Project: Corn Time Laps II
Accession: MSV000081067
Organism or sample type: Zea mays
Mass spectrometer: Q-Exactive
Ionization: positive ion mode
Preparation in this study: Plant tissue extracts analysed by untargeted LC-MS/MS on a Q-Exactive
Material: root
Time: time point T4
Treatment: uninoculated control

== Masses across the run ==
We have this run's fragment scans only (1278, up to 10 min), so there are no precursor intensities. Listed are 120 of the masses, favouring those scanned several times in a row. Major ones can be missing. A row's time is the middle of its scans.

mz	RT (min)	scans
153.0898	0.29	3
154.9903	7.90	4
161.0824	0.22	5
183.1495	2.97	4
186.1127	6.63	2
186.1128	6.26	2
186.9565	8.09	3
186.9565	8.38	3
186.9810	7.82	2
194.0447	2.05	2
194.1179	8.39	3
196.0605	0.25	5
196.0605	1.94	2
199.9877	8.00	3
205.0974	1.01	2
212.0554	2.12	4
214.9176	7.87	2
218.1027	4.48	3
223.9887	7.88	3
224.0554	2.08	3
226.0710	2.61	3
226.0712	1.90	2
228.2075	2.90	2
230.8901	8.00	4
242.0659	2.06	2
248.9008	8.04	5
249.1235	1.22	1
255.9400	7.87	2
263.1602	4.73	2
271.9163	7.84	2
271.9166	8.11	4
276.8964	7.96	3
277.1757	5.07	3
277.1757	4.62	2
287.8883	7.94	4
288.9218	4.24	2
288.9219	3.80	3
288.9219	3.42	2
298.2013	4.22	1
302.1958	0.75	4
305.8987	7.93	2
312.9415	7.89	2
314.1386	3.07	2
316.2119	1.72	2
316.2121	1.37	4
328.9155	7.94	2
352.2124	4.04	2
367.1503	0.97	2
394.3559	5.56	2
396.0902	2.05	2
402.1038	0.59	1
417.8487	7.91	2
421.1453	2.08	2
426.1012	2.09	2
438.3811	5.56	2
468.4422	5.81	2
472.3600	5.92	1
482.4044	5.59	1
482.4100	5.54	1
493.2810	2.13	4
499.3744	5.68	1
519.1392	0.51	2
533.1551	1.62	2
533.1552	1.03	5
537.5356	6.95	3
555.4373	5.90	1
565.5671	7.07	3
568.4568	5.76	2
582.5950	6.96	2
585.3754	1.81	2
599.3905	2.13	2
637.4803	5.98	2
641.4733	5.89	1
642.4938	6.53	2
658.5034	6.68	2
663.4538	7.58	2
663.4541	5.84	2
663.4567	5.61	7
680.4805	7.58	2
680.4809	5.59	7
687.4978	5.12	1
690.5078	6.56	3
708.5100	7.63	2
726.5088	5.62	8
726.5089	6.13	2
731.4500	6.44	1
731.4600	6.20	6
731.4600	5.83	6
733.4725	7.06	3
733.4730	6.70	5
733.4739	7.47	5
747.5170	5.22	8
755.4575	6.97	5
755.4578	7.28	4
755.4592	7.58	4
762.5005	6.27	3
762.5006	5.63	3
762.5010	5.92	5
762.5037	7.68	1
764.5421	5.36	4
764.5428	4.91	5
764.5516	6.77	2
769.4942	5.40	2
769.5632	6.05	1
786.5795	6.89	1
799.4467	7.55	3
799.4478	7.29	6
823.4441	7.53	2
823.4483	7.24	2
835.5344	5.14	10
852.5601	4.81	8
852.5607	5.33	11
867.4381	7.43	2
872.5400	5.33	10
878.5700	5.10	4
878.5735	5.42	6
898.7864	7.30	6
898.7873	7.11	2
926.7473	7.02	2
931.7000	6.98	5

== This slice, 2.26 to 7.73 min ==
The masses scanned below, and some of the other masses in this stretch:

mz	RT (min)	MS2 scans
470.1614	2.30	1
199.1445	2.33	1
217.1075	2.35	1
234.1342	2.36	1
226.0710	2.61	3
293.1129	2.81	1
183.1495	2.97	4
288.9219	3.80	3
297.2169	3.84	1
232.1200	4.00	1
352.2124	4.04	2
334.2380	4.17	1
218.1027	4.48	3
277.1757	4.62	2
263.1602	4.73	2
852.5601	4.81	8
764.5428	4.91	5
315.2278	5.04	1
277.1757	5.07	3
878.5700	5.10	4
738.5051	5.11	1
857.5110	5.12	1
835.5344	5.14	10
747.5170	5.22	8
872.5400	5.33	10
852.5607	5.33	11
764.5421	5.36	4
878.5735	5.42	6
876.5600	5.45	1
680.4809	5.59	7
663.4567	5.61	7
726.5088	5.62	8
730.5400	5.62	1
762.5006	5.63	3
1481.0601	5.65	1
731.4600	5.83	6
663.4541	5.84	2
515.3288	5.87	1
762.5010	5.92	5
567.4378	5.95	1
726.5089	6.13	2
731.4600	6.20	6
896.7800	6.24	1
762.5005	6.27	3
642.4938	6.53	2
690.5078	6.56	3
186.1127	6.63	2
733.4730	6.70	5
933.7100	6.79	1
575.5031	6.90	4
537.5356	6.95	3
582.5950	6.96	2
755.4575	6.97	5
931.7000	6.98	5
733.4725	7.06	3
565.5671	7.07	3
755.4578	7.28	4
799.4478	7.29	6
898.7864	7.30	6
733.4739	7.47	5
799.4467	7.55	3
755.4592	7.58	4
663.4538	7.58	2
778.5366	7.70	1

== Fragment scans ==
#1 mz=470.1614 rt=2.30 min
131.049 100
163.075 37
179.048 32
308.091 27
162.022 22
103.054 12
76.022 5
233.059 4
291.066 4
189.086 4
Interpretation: Likely formula C20H27N3O8S ([M+H]+, ion C20H28N3O8S+). Confidence 0.99.
Peak assignments: 76.022 C2H6NS+; 103.054 C8H7+; 131.049 C9H7O+; 162.022 C5H8NO3S+; 163.075 C10H11O2+; 179.048 C5H11N2O3S+
Candidates for C20H27N3O8S [M+H]+, with the chance of each: COc1cc(C=CCSCC(NC(=O)CCC(N)C(=O)O)C(=O)NCC(=O)O)ccc1O: 23%; COc1cc(C=CCNC(CCC(=O)NC(CS)C(=O)NCC(=O)O)C(=O)O)ccc1O (in silico): 5%; other: 72%

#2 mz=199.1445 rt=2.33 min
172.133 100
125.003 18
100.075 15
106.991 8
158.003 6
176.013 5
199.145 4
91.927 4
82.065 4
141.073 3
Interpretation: The ion is C10H19N2O2+. Confidence 0.96.
Peak assignments: 100.075 C5H10NO+ (C5H9NO lost); 172.133 C9H18NO2+ (HCN lost); 199.145 C10H19N2O2+ precursor

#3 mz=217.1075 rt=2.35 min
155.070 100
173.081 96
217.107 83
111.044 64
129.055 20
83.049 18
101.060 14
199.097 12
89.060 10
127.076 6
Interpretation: The ion is C10H17O5+. Confidence 0.99.
Peak assignments: 83.049 C5H7O+ (C5H10O4 lost); 89.060 C4H9O2+ (C6H8O3 lost); 101.060 C5H9O2+ (C5H8O3 lost); 111.044 C6H7O2+ (C4H10O3 lost); 127.076 C7H11O2+ (C3H6O3 lost); 129.055 C6H9O3+ (C4H8O2 lost); 155.070 C8H11O3+ (C2H6O2 lost); 173.081 C8H13O4+ (C2H4O lost); 199.097 C10H15O4+ (H2O lost); 217.107 C10H17O5+ precursor

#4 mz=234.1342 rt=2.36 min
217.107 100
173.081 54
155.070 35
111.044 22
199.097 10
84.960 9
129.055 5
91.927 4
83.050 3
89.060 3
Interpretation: The ion is C10H20NO5+. Confidence 1.00.
Peak assignments: 111.044 C6H7O2+; 129.055 C6H9O3+ (C4H11NO2 lost); 155.070 C8H11O3+; 173.081 C8H13O4+ (C2H7NO lost); 199.097 C10H15O4+ (H2O + NH3 lost); 217.107 C10H17O5+ (NH3 lost)

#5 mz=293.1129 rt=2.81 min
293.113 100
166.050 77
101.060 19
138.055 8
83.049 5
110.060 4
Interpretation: C14H17N2O5+ fits the precursor's mass; [M+H]+ of C14H16N2O5. Structure not assigned.
Peak assignments: 83.049 C5H7O+; 101.060 C5H9O2+ (C9H8N2O3 lost); 110.060 C6H8NO+ (C8H9NO4 lost); 138.055 C7H8NO2+ (C7H9NO3 lost); 166.050 C8H8NO3+ (C6H9NO2 lost); 293.113 C14H17N2O5+ precursor

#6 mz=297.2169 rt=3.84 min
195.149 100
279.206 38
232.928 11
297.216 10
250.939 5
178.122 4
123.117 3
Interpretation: Likely formula C16H28N2O3 ([M+H]+, ion C16H29N2O3+). Confidence 0.76.
Peak assignments: 178.122 C11H16NO+ (C5H13NO2 lost); 195.149 C11H19N2O+ (C5H10O2 lost); 279.206 C16H27N2O2+ (H2O lost); 297.216 C16H29N2O3+ precursor

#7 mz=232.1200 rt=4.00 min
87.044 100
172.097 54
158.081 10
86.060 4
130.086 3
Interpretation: Fragments with one fitting formula: 172.097 C8H14NO3+, 87.044 C4H7O2+. No confident formula. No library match.

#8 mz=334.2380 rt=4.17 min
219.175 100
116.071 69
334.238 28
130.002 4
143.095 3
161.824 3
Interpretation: The ion is C20H32NO3+. Confidence 0.98.
Peak assignments: 116.071 C5H10NO2+; 219.175 C15H23O+ (C5H9NO2 lost); 334.238 C20H32NO3+ precursor
Candidates for C20H31NO3 [M+H]+, with the chance of each: CC(C)(C)c1cc(CN2CCCC2C(=O)O)c(O)c(C(C)(C)C)c1: 13%; C=CC(=O)NCCOCc1cc(C(C)(C)C)c(O)c(C(C)(C)C)c1: 3%; other: 84%

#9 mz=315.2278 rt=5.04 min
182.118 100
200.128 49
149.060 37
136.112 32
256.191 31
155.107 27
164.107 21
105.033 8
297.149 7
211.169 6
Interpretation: The ion is C16H31N2O4+. Confidence 1.00.
Peak assignments: 105.033 C7H5O+; 136.112 C9H14N+ (C7H17NO4 lost); 149.060 C9H9O2+; 155.107 C9H15O2+ (C7H16N2O2 lost); 164.107 C10H14NO+; 182.118 C10H16NO2+ (C6H15NO2 lost); 200.128 C10H18NO3+ (C6H13NO lost); 211.169 C13H23O2+ (C3H8N2O2 lost); 256.191 C14H26NO3+ (C2H5NO lost)

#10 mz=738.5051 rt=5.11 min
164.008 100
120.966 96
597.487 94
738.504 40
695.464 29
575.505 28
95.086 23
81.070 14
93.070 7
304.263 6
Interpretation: Likely formula C39H74NO8P ([M+Na]+, ion C39H74NNaO8P+). Confidence 0.92. Likely class: Glycerophospholipids.
Peak assignments: 81.070 C6H9+; 93.070 C7H9+; 95.086 C7H11+; 164.008 C2H8NNaO4P+; 304.263 C20H34NO+; 575.505 C37H67O4+ (C2H7NNaO4P lost); 695.464 C37H69NaO8P+ (C2H5N lost); 738.504 C39H74NNaO8P+ precursor

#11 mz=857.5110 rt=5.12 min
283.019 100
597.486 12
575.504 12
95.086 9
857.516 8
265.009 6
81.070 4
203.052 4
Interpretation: Likely formula C43H79O13P ([M+Na]+, ion C43H79NaO13P+). Confidence 0.96. Likely class: Glycerophospholipids.
Peak assignments: 95.086 C7H11+; 265.009 C6H11NaO8P+; 283.019 C6H13NaO9P+; 857.516 C43H79NaO13P+ precursor

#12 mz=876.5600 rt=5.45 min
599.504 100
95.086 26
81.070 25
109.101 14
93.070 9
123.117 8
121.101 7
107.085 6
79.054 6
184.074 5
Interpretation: phosphatidylinositol; PI 36:4; C45H79O13P; [M+NH4]+.
Peak assignments: 79.054 C6H7+; 81.070 C6H9+; 93.070 C7H9+; 95.086 C7H11+; 107.085 C8H11+; 109.101 C8H13+; 121.101 C9H13+; 123.117 C9H15+; 599.504 C39H67O4+

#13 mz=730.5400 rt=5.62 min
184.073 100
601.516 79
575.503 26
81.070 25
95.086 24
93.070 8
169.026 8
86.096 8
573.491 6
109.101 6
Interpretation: Fragments are those of a phosphatidylcholine. Mass fits PC 32:2, C40H76NO8P, as [M+H]+.
Peak assignments: 81.070 C6H9+; 86.096 C5H12N+; 93.070 C7H9+; 95.086 C7H11+; 109.101 C8H13+; 169.026 C4H10O5P+; 184.073 C5H15NO4P+; 575.503 C37H67O4+ (C3H10NO4P lost)

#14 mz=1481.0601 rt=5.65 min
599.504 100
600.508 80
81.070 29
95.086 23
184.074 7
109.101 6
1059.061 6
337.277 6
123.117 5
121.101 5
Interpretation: Fragments with one fitting formula: 123.117 C9H15+, 121.101 C9H13+, 109.101 C8H13+, 95.086 C7H11+, 81.070 C6H9+. No confident formula. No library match.

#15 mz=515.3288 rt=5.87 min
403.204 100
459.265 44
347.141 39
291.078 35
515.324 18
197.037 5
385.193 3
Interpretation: Ion formula probably C31H48O4P+. Confidence 0.85.
Peak assignments: 197.037 C9H10O3P+; 291.078 C15H16O4P+; 347.141 C19H24O4P+ (C12H24 lost); 403.204 C23H32O4P+ (C8H16 lost); 459.265 C27H40O4P+ (C4H8 lost); 515.324 C31H48O4P+ precursor

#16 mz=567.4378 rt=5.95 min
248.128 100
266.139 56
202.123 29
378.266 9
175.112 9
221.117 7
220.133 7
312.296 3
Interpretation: Ion formula probably C32H59N2O6+. Confidence 0.66.
Peak assignments: 175.112 C12H15O+; 202.123 C13H16NO+; 220.133 C13H18NO2+; 221.117 C13H17O3+; 248.128 C14H18NO3+; 266.139 C14H20NO4+; 378.266 C22H36NO4+ (C10H23NO2 lost)

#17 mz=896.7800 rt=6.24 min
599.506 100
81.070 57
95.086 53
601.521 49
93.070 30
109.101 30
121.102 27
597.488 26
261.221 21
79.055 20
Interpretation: Fragments with one fitting formula: 121.102 C9H13+, 109.101 C8H13+, 95.086 C7H11+, 93.070 C7H9+, 81.070 C6H9+, 79.055 C6H7+. No confident formula. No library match.

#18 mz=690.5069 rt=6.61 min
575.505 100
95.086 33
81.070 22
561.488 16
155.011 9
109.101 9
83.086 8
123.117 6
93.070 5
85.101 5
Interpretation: The ion is C37H73NO8P+. Confidence 1.00.
Peak assignments: 81.070 C6H9+; 83.086 C6H11+; 85.101 C6H13+; 93.070 C7H9+; 95.086 C7H11+; 109.101 C8H13+; 123.117 C9H15+; 155.011 C3H8O5P+; 561.488 C36H65O4+

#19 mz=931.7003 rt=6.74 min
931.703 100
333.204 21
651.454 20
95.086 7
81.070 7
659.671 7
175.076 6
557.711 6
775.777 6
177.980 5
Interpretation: Ion formula probably C57H96NaO8+.
Peak assignments: 81.070 C6H9+; 95.086 C7H11+; 175.076 C11H11O2+; 333.204 C18H30NaO4+; 931.703 C57H96NaO8+ precursor

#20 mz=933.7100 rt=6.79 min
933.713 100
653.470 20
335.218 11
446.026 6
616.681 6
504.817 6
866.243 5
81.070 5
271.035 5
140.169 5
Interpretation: Ion formula probably C57H98NaO8+. This scan alone may not settle the call.

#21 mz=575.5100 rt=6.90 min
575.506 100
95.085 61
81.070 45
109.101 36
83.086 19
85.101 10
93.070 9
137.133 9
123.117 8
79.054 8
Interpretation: Fragments with one fitting formula: 137.133 C10H17+, 123.117 C9H15+, 109.101 C8H13+, 95.085 C7H11+, 93.070 C7H9+, 85.101 C6H13+, 83.086 C6H11+, 81.070 C6H9+, 79.054 C6H7+. Tentative formulas, best first: C31H67N4O5+, score 0.12. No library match.

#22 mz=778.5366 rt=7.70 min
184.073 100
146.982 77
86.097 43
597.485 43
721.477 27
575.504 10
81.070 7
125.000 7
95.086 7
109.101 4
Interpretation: The ion is C42H78NNaO8P+. Confidence 0.95. Likely class: Glycerophospholipids. This scan alone may not settle the call.
Peak assignments: 81.070 C6H9+; 86.097 C5H12N+; 95.086 C7H11+; 109.101 C8H13+; 146.982 C2H5NaO4P+; 721.477 C39H71NaO8P+ (C3H7N lost)

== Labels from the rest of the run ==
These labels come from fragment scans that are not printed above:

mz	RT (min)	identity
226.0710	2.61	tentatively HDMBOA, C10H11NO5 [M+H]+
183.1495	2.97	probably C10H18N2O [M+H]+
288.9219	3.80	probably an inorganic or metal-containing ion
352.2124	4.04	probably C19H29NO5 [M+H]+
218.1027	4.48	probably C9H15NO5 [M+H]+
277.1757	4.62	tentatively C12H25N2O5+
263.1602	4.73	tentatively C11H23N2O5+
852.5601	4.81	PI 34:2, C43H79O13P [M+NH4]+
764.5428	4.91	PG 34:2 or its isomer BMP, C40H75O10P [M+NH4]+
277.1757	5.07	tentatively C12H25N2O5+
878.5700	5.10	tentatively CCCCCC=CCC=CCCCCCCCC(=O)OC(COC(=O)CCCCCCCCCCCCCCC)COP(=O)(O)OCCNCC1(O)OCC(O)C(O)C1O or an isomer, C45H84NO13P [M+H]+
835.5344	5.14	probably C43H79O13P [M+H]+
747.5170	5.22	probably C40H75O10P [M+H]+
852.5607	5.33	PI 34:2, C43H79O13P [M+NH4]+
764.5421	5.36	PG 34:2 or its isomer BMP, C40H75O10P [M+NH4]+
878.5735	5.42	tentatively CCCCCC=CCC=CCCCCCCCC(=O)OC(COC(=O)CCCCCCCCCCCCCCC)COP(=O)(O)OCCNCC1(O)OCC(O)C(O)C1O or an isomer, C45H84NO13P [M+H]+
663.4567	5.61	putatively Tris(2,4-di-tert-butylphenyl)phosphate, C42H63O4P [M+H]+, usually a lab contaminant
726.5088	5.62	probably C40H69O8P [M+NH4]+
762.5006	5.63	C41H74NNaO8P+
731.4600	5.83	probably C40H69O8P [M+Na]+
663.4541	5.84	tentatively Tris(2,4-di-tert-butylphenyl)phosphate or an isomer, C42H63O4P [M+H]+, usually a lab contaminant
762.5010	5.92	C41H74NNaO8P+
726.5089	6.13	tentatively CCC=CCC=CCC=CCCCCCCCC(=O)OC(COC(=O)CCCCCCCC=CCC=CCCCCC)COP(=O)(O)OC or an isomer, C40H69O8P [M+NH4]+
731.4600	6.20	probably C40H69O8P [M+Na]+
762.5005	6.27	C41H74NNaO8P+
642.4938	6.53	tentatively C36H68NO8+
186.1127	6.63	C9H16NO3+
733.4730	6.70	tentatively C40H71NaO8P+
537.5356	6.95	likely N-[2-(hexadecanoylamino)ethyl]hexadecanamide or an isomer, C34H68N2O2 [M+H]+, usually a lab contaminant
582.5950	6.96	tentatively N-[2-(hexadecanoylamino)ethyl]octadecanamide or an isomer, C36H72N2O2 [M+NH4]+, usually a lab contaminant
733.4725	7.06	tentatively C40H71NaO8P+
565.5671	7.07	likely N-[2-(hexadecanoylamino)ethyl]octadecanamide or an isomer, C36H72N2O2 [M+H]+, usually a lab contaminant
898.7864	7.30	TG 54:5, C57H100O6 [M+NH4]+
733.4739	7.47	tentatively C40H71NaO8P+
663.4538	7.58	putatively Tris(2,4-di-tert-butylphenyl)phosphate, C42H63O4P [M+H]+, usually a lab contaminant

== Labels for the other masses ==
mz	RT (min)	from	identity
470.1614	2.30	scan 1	probably C20H27N3O8S [M+H]+
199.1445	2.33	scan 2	C10H19N2O2+
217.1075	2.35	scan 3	C10H17O5+
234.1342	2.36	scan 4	C10H20NO5+
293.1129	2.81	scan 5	probably C14H16N2O5 [M+H]+
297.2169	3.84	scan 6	probably C16H28N2O3 [M+H]+
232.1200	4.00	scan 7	unlabelled
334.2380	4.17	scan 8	C20H32NO3+
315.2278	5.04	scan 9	C16H31N2O4+
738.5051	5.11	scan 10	probably C39H74NO8P [M+Na]+
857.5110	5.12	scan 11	probably C43H79O13P [M+Na]+
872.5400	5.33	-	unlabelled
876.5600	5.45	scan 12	PI 36:4, C45H79O13P [M+NH4]+
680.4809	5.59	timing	probably [M+NH4]+ of the molecule that gives 663.4567 (putatively Tris(2,4-di-tert-butylphenyl)phosphate), usually a lab contaminant
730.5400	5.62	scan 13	PC 32:2, C40H76NO8P [M+H]+
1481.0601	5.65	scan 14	unlabelled
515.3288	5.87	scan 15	tentatively C31H48O4P+
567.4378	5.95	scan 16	tentatively C32H59N2O6+
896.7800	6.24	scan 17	unlabelled
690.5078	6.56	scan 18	C37H73NO8P+
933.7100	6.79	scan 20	tentatively C57H98NaO8+
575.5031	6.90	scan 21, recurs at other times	unlabelled (perhaps background, or a peak's tail)
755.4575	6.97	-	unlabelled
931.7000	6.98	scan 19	tentatively C57H96NaO8+
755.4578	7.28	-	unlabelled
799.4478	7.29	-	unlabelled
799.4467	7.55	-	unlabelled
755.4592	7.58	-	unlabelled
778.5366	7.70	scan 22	probably C42H78NNaO8P+

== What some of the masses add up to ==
- At 5.61 min, 2 masses probably come from one molecule, putatively Tris(2,4-di-tert-butylphenyl)phosphate (C42H63O4P), usually a lab contaminant: 663.4567 [M+H]+ and 680.4809 [M+NH4]+.